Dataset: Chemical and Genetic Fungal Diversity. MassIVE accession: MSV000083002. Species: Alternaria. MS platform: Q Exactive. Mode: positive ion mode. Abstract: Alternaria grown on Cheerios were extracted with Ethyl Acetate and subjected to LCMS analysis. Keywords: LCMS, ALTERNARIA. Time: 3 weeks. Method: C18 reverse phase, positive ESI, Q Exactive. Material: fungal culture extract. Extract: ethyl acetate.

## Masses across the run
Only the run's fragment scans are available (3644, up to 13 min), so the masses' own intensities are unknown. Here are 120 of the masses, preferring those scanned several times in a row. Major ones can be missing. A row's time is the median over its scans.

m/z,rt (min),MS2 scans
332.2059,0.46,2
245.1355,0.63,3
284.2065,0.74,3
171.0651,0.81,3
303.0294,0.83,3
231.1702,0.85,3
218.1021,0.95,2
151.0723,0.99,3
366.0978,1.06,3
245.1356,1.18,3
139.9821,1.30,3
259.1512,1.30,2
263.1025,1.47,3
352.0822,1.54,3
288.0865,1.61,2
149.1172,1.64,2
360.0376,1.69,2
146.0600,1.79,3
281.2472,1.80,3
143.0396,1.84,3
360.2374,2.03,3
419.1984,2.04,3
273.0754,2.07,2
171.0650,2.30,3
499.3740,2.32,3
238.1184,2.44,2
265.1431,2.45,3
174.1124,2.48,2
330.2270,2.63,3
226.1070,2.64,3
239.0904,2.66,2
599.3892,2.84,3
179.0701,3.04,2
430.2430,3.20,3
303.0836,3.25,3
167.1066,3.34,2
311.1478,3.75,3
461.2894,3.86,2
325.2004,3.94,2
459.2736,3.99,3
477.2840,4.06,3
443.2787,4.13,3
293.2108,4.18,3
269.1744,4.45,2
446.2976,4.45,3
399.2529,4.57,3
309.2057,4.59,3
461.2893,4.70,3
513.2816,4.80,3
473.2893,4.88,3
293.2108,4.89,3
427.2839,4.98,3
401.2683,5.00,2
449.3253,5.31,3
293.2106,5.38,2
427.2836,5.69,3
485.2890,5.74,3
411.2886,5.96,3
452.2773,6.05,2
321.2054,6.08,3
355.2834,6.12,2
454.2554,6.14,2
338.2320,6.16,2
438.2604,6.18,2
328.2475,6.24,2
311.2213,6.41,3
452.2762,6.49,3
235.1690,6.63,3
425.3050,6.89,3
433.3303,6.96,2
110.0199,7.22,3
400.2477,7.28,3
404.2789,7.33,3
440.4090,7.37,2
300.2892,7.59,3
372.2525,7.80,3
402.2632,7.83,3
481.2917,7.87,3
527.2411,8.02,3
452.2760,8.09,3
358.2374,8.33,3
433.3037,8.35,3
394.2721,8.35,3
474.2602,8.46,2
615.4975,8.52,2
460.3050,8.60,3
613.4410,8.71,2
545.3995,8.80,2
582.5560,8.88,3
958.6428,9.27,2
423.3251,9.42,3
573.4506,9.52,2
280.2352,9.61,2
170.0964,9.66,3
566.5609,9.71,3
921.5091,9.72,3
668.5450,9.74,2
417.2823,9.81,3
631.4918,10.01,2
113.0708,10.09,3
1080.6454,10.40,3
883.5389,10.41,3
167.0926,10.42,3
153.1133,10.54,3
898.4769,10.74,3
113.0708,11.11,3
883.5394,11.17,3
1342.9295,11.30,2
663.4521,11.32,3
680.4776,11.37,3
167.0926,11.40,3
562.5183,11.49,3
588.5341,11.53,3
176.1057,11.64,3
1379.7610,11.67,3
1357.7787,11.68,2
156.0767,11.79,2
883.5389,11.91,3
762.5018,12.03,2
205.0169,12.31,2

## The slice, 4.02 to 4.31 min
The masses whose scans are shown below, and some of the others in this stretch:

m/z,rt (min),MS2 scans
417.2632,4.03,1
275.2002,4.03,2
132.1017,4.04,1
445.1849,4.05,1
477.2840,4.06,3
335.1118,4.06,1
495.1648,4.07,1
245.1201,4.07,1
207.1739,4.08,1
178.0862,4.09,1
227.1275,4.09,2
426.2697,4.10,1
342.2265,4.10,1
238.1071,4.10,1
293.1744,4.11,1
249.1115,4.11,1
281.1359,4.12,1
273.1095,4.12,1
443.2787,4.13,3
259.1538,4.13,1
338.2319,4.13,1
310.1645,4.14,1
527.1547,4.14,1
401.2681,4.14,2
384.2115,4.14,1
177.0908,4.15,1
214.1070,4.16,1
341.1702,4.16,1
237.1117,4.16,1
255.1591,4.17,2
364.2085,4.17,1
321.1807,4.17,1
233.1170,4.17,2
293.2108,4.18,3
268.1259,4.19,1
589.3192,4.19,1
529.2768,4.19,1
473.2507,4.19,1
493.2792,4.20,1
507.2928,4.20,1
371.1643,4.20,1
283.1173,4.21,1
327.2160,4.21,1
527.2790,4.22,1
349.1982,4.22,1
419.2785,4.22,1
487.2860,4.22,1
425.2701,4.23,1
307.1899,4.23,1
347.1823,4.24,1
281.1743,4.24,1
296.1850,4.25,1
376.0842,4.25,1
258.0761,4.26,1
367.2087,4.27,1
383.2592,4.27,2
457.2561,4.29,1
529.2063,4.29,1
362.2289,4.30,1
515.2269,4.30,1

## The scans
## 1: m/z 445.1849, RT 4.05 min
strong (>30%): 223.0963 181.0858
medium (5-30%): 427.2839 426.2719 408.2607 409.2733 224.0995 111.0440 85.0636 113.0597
Ion formula probably C24H29O8+. (p = 0.78).
Peaks: m/z 111.0440 C6H7O2+ | m/z 113.0597 C6H9O2+ | m/z 181.0858 C10H13O3+ | m/z 223.0963 C12H15O4+

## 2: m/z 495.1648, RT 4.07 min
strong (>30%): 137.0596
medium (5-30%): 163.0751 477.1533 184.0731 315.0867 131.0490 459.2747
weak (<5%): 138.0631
Ion formula probably C27H27O9+. (p = 0.51).
Peaks: m/z 131.0490 C9H7O+ | m/z 137.0596 C8H9O2+ | m/z 163.0751 C10H11O2+ | m/z 315.0867 C17H15O6+ (loss of C10H12O3) | m/z 477.1533 C27H25O8+ (loss of H2O)

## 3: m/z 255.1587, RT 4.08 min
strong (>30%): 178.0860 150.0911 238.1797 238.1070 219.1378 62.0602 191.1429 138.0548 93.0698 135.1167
Likely formula C14H22O4 ([M+H]+, ion C14H23O4+). (p = 0.76).
Peaks: m/z 93.0698 C7H9+ (loss of C7H14O4) | m/z 135.1167 C10H15+ (loss of C4H8O4) | m/z 191.1429 C13H19O+ (loss of CH2O2 + H2O) | m/z 219.1378 C14H19O2+ (loss of 2 H2O)

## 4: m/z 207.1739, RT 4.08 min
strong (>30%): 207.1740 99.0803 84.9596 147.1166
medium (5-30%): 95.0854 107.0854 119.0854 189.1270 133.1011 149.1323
Small ions: 149.1323 C11H17+, 147.1166 C11H15+, 133.1011 C10H13+, 119.0854 C9H11+, 107.0854 C8H11+, 99.0803 C6H11O+, 95.0854 C7H11+.

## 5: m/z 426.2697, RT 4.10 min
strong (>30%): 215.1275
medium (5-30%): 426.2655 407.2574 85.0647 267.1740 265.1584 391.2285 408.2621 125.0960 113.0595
Likely formula C19H36O9 ([M+NH4]+, ion C19H40NO9+). This scan alone may not settle the call. (p = 0.83).
Peaks: m/z 85.0647 C5H9O+ | m/z 113.0595 C6H9O2+ | m/z 125.0960 C8H13O+ | m/z 215.1275 C11H19O4+ | m/z 426.2655 C19H40NO9+ precursor
Possible structures for C19H36O9 [M+NH4]+ (probability): O=C(O)CCCCCCCC(=O)OCCOCCOCCOCCOCCO (in silico): 0.13 | something else: 0.87

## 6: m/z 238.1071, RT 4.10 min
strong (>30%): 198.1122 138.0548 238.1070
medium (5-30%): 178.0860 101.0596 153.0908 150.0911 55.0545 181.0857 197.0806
Likely formula C12H16NO4 ([M]+, ion C12H16NO4+). (p = 0.77).
Peaks: m/z 55.0545 C4H7+ (loss of C8H9NO4) | m/z 101.0596 C5H9O2+ (loss of C7H7NO2) | m/z 138.0548 C7H8NO2+ (loss of C5H8O2) | m/z 150.0911 C9H12NO+ (loss of C3H4O3) | m/z 153.0908 C9H13O2+ (loss of C3H3NO2) | m/z 178.0860 C10H12NO2+ (loss of C2H4O2) | m/z 181.0857 C10H13O3+ (loss of C2H3NO) | m/z 197.0806 C10H13O4+ (loss of C2H3N) | m/z 238.1070 C12H16NO4+ precursor
Possible structures for C12H16NO4 [M]+ (probability): COC(=O)c1ccc[n+](CCCCC(=O)O)c1 (in silico): 0.12 | something else: 0.88

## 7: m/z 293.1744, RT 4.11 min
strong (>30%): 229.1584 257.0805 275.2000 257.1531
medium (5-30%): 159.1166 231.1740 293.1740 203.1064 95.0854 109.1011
Ion formula C17H25O4+; adduct and structure open. (p = 0.99).
Peaks: m/z 95.0854 C7H11+ (loss of C10H14O4) | m/z 109.1011 C8H13+ (loss of C9H12O4) | m/z 159.1166 C12H15+ (loss of C5H10O4) | m/z 203.1064 C13H15O2+ (loss of C4H10O2) | m/z 229.1584 C16H21O+ (loss of CH2O2 + H2O) | m/z 231.1740 C16H23O+ (loss of CH2O3) | m/z 257.1531 C17H21O2+ (loss of 2 H2O) | m/z 293.1740 C17H25O4+ precursor

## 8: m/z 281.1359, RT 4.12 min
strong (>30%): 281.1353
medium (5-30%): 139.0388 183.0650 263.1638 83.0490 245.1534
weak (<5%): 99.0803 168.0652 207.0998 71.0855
Ion formula probably C13H22NaO5+. This ion alone may not settle the call. (p = 0.88).
Peaks: m/z 71.0855 C5H11+ | m/z 83.0490 C5H7O+ (loss of C8H15NaO4) | m/z 99.0803 C6H11O+ (loss of C7H11NaO4) | m/z 139.0388 C7H7O3+ | m/z 183.0650 C9H11O4+ | m/z 207.0998 C10H16NaO3+ (loss of C3H6O2) | m/z 281.1353 C13H22NaO5+ precursor

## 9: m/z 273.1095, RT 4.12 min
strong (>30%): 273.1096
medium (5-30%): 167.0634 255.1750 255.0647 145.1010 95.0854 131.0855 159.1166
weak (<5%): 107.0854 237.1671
Small ions: 159.1166 C12H15+, 145.1010 C11H13+, 131.0855 C10H11+, 107.0854 C8H11+, 95.0854 C7H11+.

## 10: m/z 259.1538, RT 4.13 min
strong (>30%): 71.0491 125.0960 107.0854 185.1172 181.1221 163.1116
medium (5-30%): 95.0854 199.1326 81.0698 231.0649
Likely formula C13H22O5 ([M+H]+, ion C13H23O5+). (p = 0.79).
Peaks: m/z 71.0491 C4H7O+ (loss of C9H16O4) | m/z 81.0698 C6H9+ (loss of C7H14O5) | m/z 95.0854 C7H11+ (loss of C6H12O5) | m/z 107.0854 C8H11+ (loss of C5H12O5) | m/z 125.0960 C8H13O+ (loss of C5H10O4) | m/z 163.1116 C11H15O+ | m/z 181.1221 C11H17O2+ (loss of C2H6O3) | m/z 185.1172 C10H17O3+ (loss of C3H6O2) | m/z 199.1326 C11H19O3+ (loss of C2H4O2)

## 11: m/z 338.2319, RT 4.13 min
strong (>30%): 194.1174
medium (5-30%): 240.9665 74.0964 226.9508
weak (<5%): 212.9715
Ion formula C19H32NO4+; adduct and structure open. (p = 0.90).
Peaks: m/z 74.0964 C4H12N+ | m/z 194.1174 C11H16NO2+ (loss of C8H16O2)

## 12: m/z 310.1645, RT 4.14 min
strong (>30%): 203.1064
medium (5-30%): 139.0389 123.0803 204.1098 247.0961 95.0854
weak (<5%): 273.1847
Likely formula C16H20O5 ([M+NH4]+, ion C16H24NO5+). (p = 0.80).
Peaks: m/z 95.0854 C7H11+ | m/z 123.0803 C8H11O+ (loss of C8H13NO4) | m/z 139.0389 C7H7O3+ (loss of C9H17NO2) | m/z 203.1064 C13H15O2+ (loss of C3H9NO3) | m/z 247.0961 C14H15O4+

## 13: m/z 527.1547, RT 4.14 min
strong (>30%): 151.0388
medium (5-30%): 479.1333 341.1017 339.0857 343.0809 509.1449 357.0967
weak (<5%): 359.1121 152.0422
Ion formula probably C27H27O11+. (p = 0.74).
Peaks: m/z 151.0388 C8H7O3+ | m/z 339.0857 C19H15O6+ (loss of C8H12O5) | m/z 341.1017 C19H17O6+ (loss of C8H10O5) | m/z 343.0809 C18H15O7+ (loss of C9H12O4) | m/z 357.0967 C19H17O7+ (loss of C8H10O4) | m/z 359.1121 C19H19O7+ (loss of C8H8O4) | m/z 479.1333 C26H23O9+ (loss of CH4O2) | m/z 509.1449 C27H25O10+ (loss of H2O)

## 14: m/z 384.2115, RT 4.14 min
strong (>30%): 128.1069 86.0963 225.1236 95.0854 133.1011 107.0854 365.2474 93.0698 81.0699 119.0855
Small ions: 133.1011 C10H13+, 128.1069 C7H14NO+, 119.0855 C9H11+, 107.0854 C8H11+, 95.0854 C7H11+, 93.0698 C7H9+, 86.0963 C5H12N+, 81.0699 C6H9+. Often a marker: 86.0963 (leucine or isoleucine immonium); isomers are possible. Formula candidates: C18H30N3O6+, score 0.29.

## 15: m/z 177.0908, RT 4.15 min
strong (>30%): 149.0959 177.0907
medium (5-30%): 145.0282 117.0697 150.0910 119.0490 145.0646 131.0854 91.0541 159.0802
Ion formula C11H13O2+; adduct and structure open. (p = 1.00).
Peaks: m/z 91.0541 C7H7+ (loss of C4H6O2) | m/z 117.0697 C9H9+ (loss of C2H4O2) | m/z 119.0490 C8H7O+ (loss of C3H6O) | m/z 131.0854 C10H11+ (loss of CH2O2) | m/z 145.0646 C10H9O+ (loss of CH4O) | m/z 149.0959 C10H13O+ (loss of CO) | m/z 159.0802 C11H11O+ (loss of H2O) | m/z 177.0907 C11H13O2+ precursor

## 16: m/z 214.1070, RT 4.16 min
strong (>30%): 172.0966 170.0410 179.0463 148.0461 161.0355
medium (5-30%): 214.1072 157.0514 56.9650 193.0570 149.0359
Likely formula C10H15NO4 ([M+H]+, ion C10H16NO4+). Some main peaks are unassigned, so the spectrum may be mixed.

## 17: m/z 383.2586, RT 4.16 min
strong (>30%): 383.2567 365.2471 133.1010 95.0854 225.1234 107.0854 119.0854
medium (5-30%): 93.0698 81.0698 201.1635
Precursor loses H2O to 365.2471. Small ions: 133.1010 C10H13+, 119.0854 C9H11+, 107.0854 C8H11+, 95.0854 C7H11+, 93.0698 C7H9+, 81.0698 C6H9+.

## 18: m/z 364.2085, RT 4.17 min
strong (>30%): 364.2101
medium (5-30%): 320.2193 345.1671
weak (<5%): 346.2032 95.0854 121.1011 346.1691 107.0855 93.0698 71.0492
Ion formula probably C18H31NNaO5+. This ion alone may not settle the call. (p = 0.74).
Peaks: m/z 71.0492 C4H7O+ | m/z 93.0698 C7H9+ | m/z 95.0854 C7H11+ | m/z 107.0855 C8H11+ | m/z 320.2193 C17H31NNaO3+ (loss of CO2) | m/z 364.2101 C18H31NNaO5+ precursor

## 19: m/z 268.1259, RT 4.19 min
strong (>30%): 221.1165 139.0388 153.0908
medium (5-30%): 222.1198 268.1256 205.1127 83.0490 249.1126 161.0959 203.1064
Small ions: 83.0490 C5H7O+.

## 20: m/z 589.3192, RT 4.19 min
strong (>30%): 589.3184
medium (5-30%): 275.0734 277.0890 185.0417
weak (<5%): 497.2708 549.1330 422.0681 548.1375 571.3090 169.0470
Ion formula probably C28H46N4NaO8+. This ion alone may not settle the call. (p = 0.57).
Peaks: m/z 169.0470 C6H10NaO4+ | m/z 185.0417 C6H10NaO5+ | m/z 275.0734 C9H16NaO8+ | m/z 277.0890 C9H18NaO8+ | m/z 497.2708 C22H40N3NaO8+• | m/z 571.3090 C28H44N4NaO7+ (loss of H2O) | m/z 589.3184 C28H46N4NaO8+ precursor

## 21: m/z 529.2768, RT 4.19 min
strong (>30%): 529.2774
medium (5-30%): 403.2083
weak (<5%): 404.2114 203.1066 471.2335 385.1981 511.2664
Likely formula C28H42O8 ([M+Na]+, ion C28H42NaO8+). (p = 0.71).
Peaks: m/z 203.1066 C13H15O2+ | m/z 385.1981 C21H30NaO5+ (loss of C7H12O3) | m/z 403.2083 C21H32NaO6+ (loss of C7H10O2) | m/z 471.2335 C25H36NaO7+ (loss of C3H6O) | m/z 511.2664 C28H40NaO7+ (loss of H2O) | m/z 529.2774 C28H42NaO8+ precursor

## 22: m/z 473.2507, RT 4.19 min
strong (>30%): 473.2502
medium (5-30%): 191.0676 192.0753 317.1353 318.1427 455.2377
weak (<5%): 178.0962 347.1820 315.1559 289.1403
Likely formula C25H38O7 ([M+Na]+, ion C25H38NaO7+). (p = 0.91).
Peaks: m/z 191.0676 C9H12NaO3+ | m/z 289.1403 C15H22NaO4+ (loss of C10H16O3) | m/z 315.1559 C17H24NaO4+ (loss of C8H14O3) | m/z 317.1353 C16H22NaO5+ (loss of C9H16O2) | m/z 318.1427 C16H23NaO5+• | m/z 347.1820 C18H28NaO5+ (loss of C7H10O2) | m/z 473.2502 C25H38NaO7+ precursor

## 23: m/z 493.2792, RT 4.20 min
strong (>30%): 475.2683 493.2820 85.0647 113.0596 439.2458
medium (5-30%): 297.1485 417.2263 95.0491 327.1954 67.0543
Likely formula C27H40O8 ([M+H]+, ion C27H41O8+). (p = 0.85).
Peaks: m/z 67.0543 C5H7+ | m/z 85.0647 C5H9O+ | m/z 95.0491 C6H7O+ | m/z 113.0596 C6H9O2+ | m/z 327.1954 C21H27O3+ (loss of C6H14O5) | m/z 417.2263 C24H33O6+ (loss of C3H8O2) | m/z 475.2683 C27H39O7+ (loss of H2O) | m/z 493.2820 C27H41O8+ precursor

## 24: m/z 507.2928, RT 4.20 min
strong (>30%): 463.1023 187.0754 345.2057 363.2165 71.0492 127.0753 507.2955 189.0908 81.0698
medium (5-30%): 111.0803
Ion formula probably C28H43O8+. (p = 0.81).
Peaks: m/z 71.0492 C4H7O+ | m/z 81.0698 C6H9+ | m/z 111.0803 C7H11O+ | m/z 127.0753 C7H11O2+ | m/z 187.0754 C12H11O2+ | m/z 189.0908 C12H13O2+ | m/z 345.2057 C21H29O4+ (loss of C7H14O4) | m/z 363.2165 C21H31O5+ (loss of C7H12O3) | m/z 507.2955 C28H43O8+ precursor

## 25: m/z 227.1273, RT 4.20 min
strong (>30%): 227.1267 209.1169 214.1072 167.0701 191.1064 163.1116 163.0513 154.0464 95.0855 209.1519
Likely formula C12H18O4 ([M+H]+, ion C12H19O4+). (p = 0.84).
Peaks: m/z 95.0855 C7H11+ (loss of C5H8O4) | m/z 163.1116 C11H15O+ (loss of CH2O2 + H2O) | m/z 167.0701 C9H11O3+ (loss of C3H8O) | m/z 191.1064 C12H15O2+ (loss of 2 H2O) | m/z 209.1169 C12H17O3+ (loss of H2O) | m/z 227.1267 C12H19O4+ precursor

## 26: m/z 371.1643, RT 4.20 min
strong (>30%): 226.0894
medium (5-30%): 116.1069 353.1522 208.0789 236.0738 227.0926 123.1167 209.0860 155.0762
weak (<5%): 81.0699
Small ions: 123.1167 C9H15+, 116.1069 C6H14NO+. Formula candidates: C17H27N2O5S+, score 0.12.

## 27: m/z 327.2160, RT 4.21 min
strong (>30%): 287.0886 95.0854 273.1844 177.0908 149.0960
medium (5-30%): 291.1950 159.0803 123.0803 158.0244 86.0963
Precursor loses 2 H2O to 291.1950, 3 H2O to 273.1844. Small ions: 149.0960 C10H13O+, 123.0803 C8H11O+, 95.0854 C7H11+, 86.0963 C5H12N+. Often a marker: 86.0963 (leucine or isoleucine immonium); isomers are possible.

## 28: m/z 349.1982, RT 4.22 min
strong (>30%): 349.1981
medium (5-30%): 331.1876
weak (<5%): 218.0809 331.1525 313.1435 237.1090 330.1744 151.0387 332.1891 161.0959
Ion formula probably C18H30NaO5+. (p = 0.83).
Peaks: m/z 151.0387 C8H7O3+ | m/z 161.0959 C11H13O+ | m/z 237.1090 C11H18NaO4+ (loss of C7H12O) | m/z 331.1876 C18H28NaO4+ (loss of H2O) | m/z 349.1981 C18H30NaO5+ precursor

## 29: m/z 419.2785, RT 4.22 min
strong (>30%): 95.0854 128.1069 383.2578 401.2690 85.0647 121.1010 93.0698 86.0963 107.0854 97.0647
Precursor loses H2O to 401.2690, 2 H2O to 383.2578. Small ions: 128.1069 C7H14NO+, 107.0854 C8H11+, 97.0647 C6H9O+, 95.0854 C7H11+, 93.0698 C7H9+, 86.0963 C5H12N+, 85.0647 C5H9O+. Often a marker: 86.0963 (leucine or isoleucine immonium); isomers are possible.

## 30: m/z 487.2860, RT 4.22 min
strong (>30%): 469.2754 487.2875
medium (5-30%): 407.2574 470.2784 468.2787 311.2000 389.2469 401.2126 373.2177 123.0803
Precursor loses H2O to 469.2754. Small ions: 123.0803 C8H11O+.

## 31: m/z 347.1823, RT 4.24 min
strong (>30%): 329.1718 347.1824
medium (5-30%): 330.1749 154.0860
Likely formula C18H28O5 ([M+Na]+, ion C18H28NaO5+). (p = 0.95).
Peaks: m/z 329.1718 C18H26NaO4+ (loss of H2O) | m/z 347.1824 C18H28NaO5+ precursor
Possible structures for C18H28O5 [M+Na]+ (probability): Hymeglusin, CC(=CC(=O)O)C=C(C)CC(C)CCCCC1OC(=O)C1CO: 0.24 | CCC1C(=O)CC(O)C1C=CC(O)CC=CCCCCC(=O)O: 0.07 | CCC(O)C=CC1C(O)CC(=O)C1CC=CCCCCC(=O)O: 0.04 | CCC=CCC1C(O)CC(=O)C1C=CC(O)CCCCC(=O)O: 0.04 | something else: 0.61

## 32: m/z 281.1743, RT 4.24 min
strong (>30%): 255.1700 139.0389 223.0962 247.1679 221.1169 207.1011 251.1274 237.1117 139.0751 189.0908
Ion formula C16H25O4+; adduct and structure open. (p = 0.92).
Peaks: m/z 139.0389 C7H7O3+ (loss of C9H18O) | m/z 139.0751 C8H11O2+ (loss of C8H14O2) | m/z 207.1011 C12H15O3+ (loss of C4H10O) | m/z 221.1169 C13H17O3+ (loss of C3H8O) | m/z 223.0962 C12H15O4+ (loss of C4H10) | m/z 237.1117 C13H17O4+ (loss of C3H8) | m/z 251.1274 C14H19O4+ (loss of C2H6)
Possible structures (probability): CC1CCCC=CC2CC(O)CC2C(O)C=CC(=O)O1 as [M+H]+: 0.10 | Artemether, COC1OC2OC3(C)CCC4C(C)CCC(C1C)C24OO3 as [M+H-H2O]+: 0.04 | Pestaloficiol G/H, CC(C)=CCC1C2=C(CC(O)C1O)C(=O)CC(C)(C)O2 as [M+H]+: 0.03 | something else: 0.83

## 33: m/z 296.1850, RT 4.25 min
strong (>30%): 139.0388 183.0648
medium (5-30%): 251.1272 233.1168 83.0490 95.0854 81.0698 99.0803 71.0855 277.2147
Ion formula C16H26NO4+; adduct and structure open. (p = 0.96).
Peaks: m/z 71.0855 C5H11+ | m/z 81.0698 C6H9+ | m/z 83.0490 C5H7O+ | m/z 95.0854 C7H11+ | m/z 99.0803 C6H11O+ (loss of C10H15NO3) | m/z 139.0388 C7H7O3+ (loss of C9H19NO) | m/z 183.0648 C9H11O4+ (loss of C7H15N) | m/z 233.1168 C14H17O3+ | m/z 251.1272 C14H19O4+ (loss of C2H7N)

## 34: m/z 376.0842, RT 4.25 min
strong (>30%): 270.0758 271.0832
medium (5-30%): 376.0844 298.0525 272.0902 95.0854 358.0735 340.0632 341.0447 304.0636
Ion formula probably C18H18NO6S+. (p = 0.56).
Peaks: m/z 95.0854 C7H11+ | m/z 270.0758 C15H12NO4+ (loss of C3H6O2S) | m/z 271.0832 C15H13NO4+• | m/z 298.0525 C16H12NO3S+ (loss of C2H6O3) | m/z 304.0636 C15H14NO4S+ (loss of C3H4O2) | m/z 340.0632 C18H14NO4S+ (loss of 2 H2O) | m/z 358.0735 C18H16NO5S+ (loss of H2O) | m/z 376.0844 C18H18NO6S+ precursor

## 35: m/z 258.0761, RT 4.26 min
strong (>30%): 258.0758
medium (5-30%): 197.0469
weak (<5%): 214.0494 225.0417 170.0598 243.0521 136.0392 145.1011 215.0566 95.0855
Likely formula C14H11NO4 ([M+H]+, ion C14H12NO4+). (p = 0.96).
Peaks: m/z 136.0392 C7H6NO2+ (loss of C7H6O2) | m/z 170.0598 C11H8NO+ (loss of C3H4O3) | m/z 197.0469 C12H7NO2+• | m/z 214.0494 C12H8NO3+ (loss of C2H4O) | m/z 215.0566 C12H9NO3+• | m/z 225.0417 C13H7NO3+• | m/z 243.0521 C13H9NO4+• | m/z 258.0758 C14H12NO4+ precursor

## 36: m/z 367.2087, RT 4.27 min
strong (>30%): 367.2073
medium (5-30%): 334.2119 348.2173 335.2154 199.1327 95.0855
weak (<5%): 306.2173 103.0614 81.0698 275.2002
Ion formula probably C18H32NaO6+. (p = 0.50).
Peaks: m/z 81.0698 C6H9+ | m/z 95.0855 C7H11+ | m/z 199.1327 C11H19O3+ (loss of C7H13NaO3) | m/z 275.2002 C18H27O2+ | m/z 367.2073 C18H32NaO6+ precursor

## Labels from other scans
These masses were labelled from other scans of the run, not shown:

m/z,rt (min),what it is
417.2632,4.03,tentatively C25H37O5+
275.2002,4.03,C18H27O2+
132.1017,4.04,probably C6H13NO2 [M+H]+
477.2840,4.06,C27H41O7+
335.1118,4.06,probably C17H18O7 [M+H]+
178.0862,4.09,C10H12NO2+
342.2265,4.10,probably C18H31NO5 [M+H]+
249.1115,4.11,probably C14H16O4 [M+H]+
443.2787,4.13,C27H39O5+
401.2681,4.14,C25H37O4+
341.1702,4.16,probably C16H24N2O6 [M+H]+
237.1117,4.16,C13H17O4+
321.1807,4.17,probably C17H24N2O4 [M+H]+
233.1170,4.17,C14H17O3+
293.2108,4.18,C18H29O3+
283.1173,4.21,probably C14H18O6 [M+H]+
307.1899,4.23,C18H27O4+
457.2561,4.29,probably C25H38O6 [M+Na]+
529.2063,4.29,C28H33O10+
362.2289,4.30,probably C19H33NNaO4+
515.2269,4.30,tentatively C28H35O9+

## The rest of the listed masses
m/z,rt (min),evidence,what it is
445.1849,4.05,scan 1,tentatively C24H29O8+
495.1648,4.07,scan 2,tentatively C27H27O9+
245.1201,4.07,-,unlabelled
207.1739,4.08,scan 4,unlabelled
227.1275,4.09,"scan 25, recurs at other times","probably C12H18O4 [M+H]+ (perhaps background, or a peak's tail)"
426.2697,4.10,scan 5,probably C19H36O9 [M+NH4]+
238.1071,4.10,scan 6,probably C12H16NO4 [M]+
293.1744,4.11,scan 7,C17H25O4+
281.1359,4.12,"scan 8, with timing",probably [M+Na]+ of the molecule that gives 259.1538 (C13H22O5)
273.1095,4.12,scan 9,unlabelled
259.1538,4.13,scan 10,probably C13H22O5 [M+H]+
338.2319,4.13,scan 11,C19H32NO4+
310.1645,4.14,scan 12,probably C16H20O5 [M+NH4]+
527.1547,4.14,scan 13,tentatively C27H27O11+
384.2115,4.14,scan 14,unlabelled
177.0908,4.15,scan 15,C11H13O2+
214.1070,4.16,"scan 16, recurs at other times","probably C10H15NO4 [M+H]+ (the spectrum may be mixed) (perhaps background, or a peak's tail)"
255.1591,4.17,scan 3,probably C14H22O4 [M+H]+
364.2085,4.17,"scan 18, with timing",probably [M+Na]+ of the molecule that gives 342.2265 (C18H31NO5)
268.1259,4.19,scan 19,unlabelled
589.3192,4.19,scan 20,tentatively C28H46N4NaO8+
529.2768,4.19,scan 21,probably C28H42O8 [M+Na]+
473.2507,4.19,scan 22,probably C25H38O7 [M+Na]+
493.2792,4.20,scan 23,probably C27H40O8 [M+H]+
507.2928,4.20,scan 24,tentatively C28H43O8+
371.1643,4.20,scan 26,unlabelled
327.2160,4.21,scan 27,unlabelled
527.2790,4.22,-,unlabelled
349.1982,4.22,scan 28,tentatively C18H30NaO5+
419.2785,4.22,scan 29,unlabelled
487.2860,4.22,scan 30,unlabelled
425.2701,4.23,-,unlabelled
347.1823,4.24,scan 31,probably C18H28O5 [M+Na]+
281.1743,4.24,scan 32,C16H25O4+
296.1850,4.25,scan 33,C16H26NO4+
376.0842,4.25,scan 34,tentatively C18H18NO6S+
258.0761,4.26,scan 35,probably C14H11NO4 [M+H]+
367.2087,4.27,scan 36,tentatively C18H32NaO6+
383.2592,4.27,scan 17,unlabelled

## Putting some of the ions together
- At 4.10 min, 2 masses probably come from one molecule, C18H31NO5: 342.2265 [M+H]+ and 364.2085 [M+Na]+.
- At 4.13 min, 2 masses probably come from one molecule, C13H22O5: 259.1538 [M+H]+ and 281.1359 [M+Na]+.